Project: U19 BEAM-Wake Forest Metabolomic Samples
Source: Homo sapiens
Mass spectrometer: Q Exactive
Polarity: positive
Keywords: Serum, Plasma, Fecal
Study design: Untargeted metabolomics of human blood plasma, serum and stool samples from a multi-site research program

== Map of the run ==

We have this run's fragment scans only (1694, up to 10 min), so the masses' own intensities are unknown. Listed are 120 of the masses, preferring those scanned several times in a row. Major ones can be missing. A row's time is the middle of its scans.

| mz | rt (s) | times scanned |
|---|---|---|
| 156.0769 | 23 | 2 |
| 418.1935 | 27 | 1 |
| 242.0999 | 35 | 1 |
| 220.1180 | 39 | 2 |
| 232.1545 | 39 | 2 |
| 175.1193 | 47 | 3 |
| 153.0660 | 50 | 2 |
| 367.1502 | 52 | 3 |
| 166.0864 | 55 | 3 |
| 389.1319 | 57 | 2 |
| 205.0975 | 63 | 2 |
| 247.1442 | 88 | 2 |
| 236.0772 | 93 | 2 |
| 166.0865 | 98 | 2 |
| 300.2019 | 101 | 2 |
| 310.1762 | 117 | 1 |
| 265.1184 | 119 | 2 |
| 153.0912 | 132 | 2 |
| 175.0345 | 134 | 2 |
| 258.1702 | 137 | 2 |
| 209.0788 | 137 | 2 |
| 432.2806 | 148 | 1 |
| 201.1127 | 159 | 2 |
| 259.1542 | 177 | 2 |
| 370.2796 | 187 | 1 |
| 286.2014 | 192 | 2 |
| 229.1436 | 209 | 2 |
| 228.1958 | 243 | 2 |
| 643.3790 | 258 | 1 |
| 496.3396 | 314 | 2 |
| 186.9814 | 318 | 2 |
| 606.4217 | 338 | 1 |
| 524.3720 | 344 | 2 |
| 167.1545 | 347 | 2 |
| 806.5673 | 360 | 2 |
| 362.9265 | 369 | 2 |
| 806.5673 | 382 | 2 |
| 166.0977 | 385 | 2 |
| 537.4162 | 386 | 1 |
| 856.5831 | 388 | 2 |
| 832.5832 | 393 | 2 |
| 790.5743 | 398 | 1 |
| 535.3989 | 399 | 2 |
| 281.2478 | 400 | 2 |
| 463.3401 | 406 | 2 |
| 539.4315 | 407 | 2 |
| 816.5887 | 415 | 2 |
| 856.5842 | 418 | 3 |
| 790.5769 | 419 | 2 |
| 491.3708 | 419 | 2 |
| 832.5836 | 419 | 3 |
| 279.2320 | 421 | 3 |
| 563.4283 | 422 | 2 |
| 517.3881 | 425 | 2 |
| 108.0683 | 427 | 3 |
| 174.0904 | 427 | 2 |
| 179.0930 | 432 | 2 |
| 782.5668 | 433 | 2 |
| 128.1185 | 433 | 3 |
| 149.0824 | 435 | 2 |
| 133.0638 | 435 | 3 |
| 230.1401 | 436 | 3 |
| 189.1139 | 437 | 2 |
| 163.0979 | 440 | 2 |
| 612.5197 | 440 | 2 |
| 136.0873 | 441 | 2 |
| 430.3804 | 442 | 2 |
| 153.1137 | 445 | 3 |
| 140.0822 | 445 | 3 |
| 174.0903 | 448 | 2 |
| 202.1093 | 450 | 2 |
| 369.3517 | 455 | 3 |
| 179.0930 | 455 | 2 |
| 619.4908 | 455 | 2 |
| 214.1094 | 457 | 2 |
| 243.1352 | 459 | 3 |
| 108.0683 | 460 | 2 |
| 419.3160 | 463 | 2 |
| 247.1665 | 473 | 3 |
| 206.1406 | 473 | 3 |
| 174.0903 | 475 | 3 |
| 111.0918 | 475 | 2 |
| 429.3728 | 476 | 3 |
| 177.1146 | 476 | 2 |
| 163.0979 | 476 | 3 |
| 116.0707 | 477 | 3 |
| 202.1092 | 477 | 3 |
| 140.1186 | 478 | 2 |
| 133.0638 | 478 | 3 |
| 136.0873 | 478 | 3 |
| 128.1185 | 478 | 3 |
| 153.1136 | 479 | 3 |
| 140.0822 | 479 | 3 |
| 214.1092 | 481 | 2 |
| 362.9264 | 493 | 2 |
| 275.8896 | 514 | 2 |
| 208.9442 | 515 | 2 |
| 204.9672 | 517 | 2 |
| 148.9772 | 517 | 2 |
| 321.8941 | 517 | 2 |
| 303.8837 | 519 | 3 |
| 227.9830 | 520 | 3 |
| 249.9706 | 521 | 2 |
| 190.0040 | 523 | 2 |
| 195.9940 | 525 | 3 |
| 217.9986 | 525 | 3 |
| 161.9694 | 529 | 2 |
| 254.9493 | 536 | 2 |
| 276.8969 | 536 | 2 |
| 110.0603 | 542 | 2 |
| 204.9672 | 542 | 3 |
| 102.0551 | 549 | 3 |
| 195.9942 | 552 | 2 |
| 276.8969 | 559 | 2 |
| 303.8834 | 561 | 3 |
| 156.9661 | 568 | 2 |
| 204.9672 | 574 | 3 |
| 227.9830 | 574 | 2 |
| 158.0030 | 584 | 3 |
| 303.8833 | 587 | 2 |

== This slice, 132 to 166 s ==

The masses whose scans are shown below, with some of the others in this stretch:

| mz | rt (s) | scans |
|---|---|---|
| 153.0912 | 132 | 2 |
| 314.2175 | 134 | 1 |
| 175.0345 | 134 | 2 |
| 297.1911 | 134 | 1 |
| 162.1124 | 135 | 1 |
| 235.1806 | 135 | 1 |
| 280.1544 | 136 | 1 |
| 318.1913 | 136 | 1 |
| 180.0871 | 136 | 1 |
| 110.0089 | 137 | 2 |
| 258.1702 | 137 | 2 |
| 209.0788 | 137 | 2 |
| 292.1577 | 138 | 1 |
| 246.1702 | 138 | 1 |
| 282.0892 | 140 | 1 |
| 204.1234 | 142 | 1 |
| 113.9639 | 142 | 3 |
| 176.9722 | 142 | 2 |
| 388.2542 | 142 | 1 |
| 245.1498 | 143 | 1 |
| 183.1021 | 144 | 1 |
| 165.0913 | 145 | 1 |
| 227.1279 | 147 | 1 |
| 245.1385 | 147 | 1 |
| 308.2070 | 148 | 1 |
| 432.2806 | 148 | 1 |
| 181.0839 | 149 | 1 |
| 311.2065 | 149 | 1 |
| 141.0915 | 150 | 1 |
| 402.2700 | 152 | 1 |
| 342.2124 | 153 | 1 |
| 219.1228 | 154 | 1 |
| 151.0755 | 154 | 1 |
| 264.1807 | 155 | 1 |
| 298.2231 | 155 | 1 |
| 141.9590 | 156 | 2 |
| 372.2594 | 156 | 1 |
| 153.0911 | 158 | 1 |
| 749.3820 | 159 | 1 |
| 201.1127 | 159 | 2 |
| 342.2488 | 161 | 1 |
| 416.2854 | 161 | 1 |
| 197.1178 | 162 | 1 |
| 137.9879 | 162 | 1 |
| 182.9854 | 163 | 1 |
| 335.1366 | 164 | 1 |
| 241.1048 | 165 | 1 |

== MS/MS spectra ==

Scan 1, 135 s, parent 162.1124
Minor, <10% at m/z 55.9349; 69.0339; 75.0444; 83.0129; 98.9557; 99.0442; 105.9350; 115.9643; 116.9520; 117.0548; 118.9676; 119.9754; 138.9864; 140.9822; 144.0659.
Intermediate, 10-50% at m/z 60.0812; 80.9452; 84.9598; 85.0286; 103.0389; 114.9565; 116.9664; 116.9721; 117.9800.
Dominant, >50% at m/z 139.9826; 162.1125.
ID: Composition C7H16NO3+; not identified further. Much of the strong signal is not assigned to this ion.

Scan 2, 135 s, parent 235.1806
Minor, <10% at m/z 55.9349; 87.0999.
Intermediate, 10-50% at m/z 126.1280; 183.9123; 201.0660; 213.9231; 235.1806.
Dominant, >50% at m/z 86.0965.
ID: C14H23N2O+; most likely C14H22N2O as [M+H]+. No structure assigned. This scan alone may not settle the call. Estimated probability 0.87.
Peak assignments: 235.1806 C14H23N2O+ (precursor); 126.1280 C8H16N+; 86.0965 C5H12N+

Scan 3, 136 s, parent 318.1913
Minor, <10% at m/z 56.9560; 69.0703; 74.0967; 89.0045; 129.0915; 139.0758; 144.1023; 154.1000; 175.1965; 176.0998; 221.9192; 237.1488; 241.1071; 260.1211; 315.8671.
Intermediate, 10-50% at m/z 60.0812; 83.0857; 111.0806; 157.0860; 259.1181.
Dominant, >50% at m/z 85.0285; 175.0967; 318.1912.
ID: Tentatively the lipid CAR 8:1;O2 (C15H27NO6, [M+H]+). Estimated probability 0.67.
Peak assignments: 318.1912 C15H28NO6+ (precursor); 259.1181 C12H19O6+; 241.1071 C12H17O5+; 237.1488 C14H21O3+; 175.0967 C8H15O4+; 157.0860 C8H13O3+; 144.1023 C7H14NO2+; 139.0758 C8H11O2+; 129.0915 C7H13O2+; 111.0806 C7H11O+; 85.0285 C4H5O2+; 83.0857 C6H11+; 74.0967 C4H12N+; 69.0703 C5H9+; 60.0812 C3H10N+

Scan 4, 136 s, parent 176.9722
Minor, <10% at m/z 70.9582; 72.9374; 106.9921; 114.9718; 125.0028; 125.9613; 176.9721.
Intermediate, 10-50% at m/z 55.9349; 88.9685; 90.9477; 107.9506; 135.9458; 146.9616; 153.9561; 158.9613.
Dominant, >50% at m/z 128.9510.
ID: Likely inorganic or metal-containing ion. Estimated probability 0.80.

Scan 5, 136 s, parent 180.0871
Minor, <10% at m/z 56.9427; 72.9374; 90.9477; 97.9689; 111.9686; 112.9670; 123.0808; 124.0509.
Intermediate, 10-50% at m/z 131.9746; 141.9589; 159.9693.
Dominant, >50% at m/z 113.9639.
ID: Likely inorganic or metal-containing ion. Estimated probability 0.80.

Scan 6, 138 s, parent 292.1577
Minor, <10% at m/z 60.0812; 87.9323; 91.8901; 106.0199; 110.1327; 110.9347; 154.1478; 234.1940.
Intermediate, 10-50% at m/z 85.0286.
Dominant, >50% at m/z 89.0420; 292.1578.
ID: Best ion formula, uncertain: C13H26NO4S+. This scan alone may not settle the call. Estimated probability 0.74.
Peak assignments: 292.1578 C13H26NO4S+ (precursor); 89.0420 C4H9S+; 85.0286 C4H5O2+; 60.0812 C3H10N+

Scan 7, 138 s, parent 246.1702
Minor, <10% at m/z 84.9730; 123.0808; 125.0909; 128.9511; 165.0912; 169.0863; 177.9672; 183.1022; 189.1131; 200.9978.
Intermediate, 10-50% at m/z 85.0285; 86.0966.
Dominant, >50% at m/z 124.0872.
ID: Composition C12H24NO4+; not identified further. This scan alone may not settle the call.

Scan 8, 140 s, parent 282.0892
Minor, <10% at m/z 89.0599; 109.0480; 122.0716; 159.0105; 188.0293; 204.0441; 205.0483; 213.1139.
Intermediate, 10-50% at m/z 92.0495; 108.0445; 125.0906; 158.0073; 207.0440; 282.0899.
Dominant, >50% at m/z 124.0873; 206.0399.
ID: By mass alone: 124.0873 C6H10N3+, 122.0716 C6H8N3+, 108.0445 C6H6NO+, 92.0495 C6H6N+, 89.0599 C4H9O2+.

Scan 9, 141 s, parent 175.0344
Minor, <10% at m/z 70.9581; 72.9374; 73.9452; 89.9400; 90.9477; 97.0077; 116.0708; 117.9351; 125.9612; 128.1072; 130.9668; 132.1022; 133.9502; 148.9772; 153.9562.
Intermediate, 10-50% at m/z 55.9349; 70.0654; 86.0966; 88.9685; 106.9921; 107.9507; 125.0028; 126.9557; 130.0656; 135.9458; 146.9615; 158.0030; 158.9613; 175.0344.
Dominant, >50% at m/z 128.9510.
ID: Likely inorganic or metal-containing ion. Estimated probability 0.80.

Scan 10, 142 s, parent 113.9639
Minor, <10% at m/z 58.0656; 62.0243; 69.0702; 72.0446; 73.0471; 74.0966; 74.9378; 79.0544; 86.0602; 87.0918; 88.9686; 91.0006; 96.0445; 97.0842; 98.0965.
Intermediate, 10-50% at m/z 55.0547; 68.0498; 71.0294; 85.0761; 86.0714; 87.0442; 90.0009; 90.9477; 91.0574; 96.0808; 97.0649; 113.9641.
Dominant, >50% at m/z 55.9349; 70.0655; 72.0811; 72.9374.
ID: Probably not a sample metabolite as such: iron adduct ion, FeC2H4NO+. This scan alone may not settle the call. Estimated probability 0.95.

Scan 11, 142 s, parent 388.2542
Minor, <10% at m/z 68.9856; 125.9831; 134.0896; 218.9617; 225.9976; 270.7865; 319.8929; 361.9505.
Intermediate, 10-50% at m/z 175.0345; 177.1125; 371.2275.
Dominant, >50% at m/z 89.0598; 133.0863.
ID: [M+NH4]+ of C16H34O9, probably Octaethylene glycol, OCCOCCOCCOCCOCCOCCOCCOCCO. Estimated probability 0.73. Class: Organooxygen compounds.
Peak assignments: 371.2275 C16H35O9+; 177.1125 C8H17O4+ from *CCOCCOCCOCCO; 133.0863 C6H13O3+ from *CCOCCOCCO; 89.0598 C4H9O2+ from *CCOCCO
Candidates for C16H34O9 [M+NH4]+, with the chance of each: Octaethylene glycol, OCCOCCOCCOCCOCCOCCOCCOCCO, p=0.73; not listed, p=0.27

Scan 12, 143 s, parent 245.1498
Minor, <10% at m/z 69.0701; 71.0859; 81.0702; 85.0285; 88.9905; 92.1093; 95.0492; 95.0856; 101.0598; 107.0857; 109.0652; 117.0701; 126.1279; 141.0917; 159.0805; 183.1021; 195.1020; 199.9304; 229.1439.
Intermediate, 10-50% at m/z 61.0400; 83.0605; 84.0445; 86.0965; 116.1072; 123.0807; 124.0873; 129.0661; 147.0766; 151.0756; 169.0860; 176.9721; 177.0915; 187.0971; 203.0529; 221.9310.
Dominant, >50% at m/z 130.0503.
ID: Likely hexanoylglutamine, CCCCCC(=O)NC(CCC(N)=O)C(=O)O or a close isomer (C11H20N2O4, [M+H]+). Estimated probability 0.78. Class: Carboxylic acids and derivatives.
Peak assignments: 187.0971 C9H15O4+; 183.1021 C10H15O3+; 169.0860 C9H13O3+; 151.0756 C9H11O2+; 147.0766 C5H11N2O3+; 141.0917 C8H13O2+; 130.0503 C5H8NO3+; 129.0661 C5H9N2O2+; 126.1279 C8H16N+; 123.0807 C8H11O+; 117.0701 C9H9+; 116.1072 C6H14NO+; 109.0652 C7H9O+; 107.0857 C8H11+; 101.0598 C5H9O2+; 95.0856 C7H11+; 95.0492 C6H7O+; 86.0965 C5H12N+; 85.0285 C4H5O2+; 84.0445 C4H6NO+; 83.0605 C4H7N2+; 81.0702 C6H9+; 71.0859 C5H11+; 69.0701 C5H9+
Candidates for C11H20N2O4 [M+H]+, with the chance of each: hexanoylglutamine, CCCCCC(=O)NC(CCC(N)=O)C(=O)O, p=0.28; isocaproylglutamine, CC(C)CCC(=O)NC(CCC(N)=O)C(=O)O, p=0.21; not listed, p=0.51

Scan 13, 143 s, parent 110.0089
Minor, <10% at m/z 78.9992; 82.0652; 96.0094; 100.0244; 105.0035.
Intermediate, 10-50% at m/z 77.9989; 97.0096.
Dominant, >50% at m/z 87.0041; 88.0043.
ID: Probably not a sample metabolite as such: magnesium adduct ion, MgC3H4NO2+. This scan alone may not settle the call. Estimated probability 0.92.

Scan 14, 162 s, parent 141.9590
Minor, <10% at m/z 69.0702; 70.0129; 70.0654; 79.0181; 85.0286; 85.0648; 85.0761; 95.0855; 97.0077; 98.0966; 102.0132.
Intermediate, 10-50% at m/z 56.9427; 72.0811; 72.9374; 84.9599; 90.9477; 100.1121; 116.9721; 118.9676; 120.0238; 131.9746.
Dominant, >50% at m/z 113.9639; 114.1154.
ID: Likely inorganic or metal-containing ion. Estimated probability 0.80.

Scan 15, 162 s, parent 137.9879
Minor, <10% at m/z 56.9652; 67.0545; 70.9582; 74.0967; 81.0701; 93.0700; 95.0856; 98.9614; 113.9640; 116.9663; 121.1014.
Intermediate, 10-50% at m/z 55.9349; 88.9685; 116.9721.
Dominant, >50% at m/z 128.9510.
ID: Likely inorganic or metal-containing ion. Estimated probability 0.80.

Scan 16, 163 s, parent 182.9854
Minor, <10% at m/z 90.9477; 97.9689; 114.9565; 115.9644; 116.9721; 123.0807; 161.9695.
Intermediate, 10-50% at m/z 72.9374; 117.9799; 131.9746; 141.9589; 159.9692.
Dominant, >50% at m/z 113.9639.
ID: Likely inorganic or metal-containing ion. Estimated probability 0.80.

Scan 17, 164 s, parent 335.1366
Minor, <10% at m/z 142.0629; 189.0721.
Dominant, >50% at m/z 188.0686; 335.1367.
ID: [M+Na]+ of C18H20N2O3; a weak lead is Phe-Phe, NC(Cc1ccccc1)C(=O)NC(Cc1ccccc1)C(=O)O or something close to it. Estimated probability 0.52. Class: Carboxylic acids and derivatives. This scan alone may not settle the call.
Peak assignments: 335.1367 C18H20N2NaO3+ (precursor); 188.0686 C9H11NNaO2+; 142.0629 C8H9NNa+

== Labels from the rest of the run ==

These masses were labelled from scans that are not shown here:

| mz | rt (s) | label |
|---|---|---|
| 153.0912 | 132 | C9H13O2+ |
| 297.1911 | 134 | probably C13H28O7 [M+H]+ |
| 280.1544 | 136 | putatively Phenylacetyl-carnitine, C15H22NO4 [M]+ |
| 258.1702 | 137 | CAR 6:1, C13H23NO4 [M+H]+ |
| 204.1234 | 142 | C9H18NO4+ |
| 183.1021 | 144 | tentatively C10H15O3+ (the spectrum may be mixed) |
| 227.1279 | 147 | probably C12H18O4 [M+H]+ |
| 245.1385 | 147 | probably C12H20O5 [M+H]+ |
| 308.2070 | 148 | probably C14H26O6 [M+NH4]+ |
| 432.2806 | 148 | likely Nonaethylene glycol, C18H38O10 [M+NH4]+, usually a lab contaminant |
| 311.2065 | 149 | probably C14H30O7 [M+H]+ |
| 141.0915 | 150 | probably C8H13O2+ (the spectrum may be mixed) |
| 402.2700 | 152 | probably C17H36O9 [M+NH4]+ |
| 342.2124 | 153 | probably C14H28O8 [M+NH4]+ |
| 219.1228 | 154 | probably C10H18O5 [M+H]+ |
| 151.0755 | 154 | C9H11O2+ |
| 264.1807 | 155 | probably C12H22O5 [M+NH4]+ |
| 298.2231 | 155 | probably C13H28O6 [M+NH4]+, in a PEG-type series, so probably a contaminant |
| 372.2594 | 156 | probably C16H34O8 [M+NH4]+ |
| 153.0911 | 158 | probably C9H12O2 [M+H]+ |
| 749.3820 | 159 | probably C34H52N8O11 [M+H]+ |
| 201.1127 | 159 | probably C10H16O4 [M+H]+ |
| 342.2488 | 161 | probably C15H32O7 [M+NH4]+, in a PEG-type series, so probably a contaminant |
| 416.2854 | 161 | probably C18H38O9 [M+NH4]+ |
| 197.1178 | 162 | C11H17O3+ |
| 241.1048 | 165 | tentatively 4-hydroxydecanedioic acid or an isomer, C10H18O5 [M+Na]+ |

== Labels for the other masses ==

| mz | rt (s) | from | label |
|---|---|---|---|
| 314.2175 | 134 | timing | probably [M+NH4]+ of the molecule that gives 297.1911 (C13H28O7) |
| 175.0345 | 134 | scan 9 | probably an inorganic or metal-containing ion |
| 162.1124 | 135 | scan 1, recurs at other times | probably C7H16NO3+ (the spectrum may be mixed) (perhaps background, or a peak's tail) |
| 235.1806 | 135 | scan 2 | probably C14H22N2O [M+H]+ |
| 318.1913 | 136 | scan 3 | tentatively CAR 8:1;O2, C15H27NO6 [M+H]+ |
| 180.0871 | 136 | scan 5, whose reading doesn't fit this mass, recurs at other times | not assigned (perhaps background, or a peak's tail) |
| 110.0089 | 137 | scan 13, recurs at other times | probably a magnesium adduct ion (perhaps background, or a peak's tail) |
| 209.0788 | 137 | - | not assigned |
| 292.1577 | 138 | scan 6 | tentatively C13H26NO4S+ |
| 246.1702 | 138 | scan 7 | probably C12H24NO4+ |
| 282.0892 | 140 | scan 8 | not assigned |
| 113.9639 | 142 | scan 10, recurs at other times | probably an iron adduct ion (perhaps background, or a peak's tail) |
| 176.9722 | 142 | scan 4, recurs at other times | probably an inorganic or metal-containing ion (perhaps background, or a peak's tail) |
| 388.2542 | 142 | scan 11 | likely Octaethylene glycol, C16H34O9 [M+NH4]+, usually a lab contaminant |
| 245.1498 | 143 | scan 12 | likely hexanoylglutamine or an isomer, C11H20N2O4 [M+H]+ |
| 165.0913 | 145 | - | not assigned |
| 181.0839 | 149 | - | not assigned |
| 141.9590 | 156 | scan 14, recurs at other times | probably an inorganic or metal-containing ion (perhaps background, or a peak's tail) |
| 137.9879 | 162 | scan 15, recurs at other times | probably an inorganic or metal-containing ion (perhaps background, or a peak's tail) |
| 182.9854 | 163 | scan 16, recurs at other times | probably an inorganic or metal-containing ion (perhaps background, or a peak's tail) |
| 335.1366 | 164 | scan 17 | tentatively Phe-Phe or an isomer, C18H20N2O3 [M+Na]+ |

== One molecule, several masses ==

- At 134 s, 2 masses probably come from one molecule, C13H28O7: 297.1911 [M+H]+ and 314.2175 [M+NH4]+.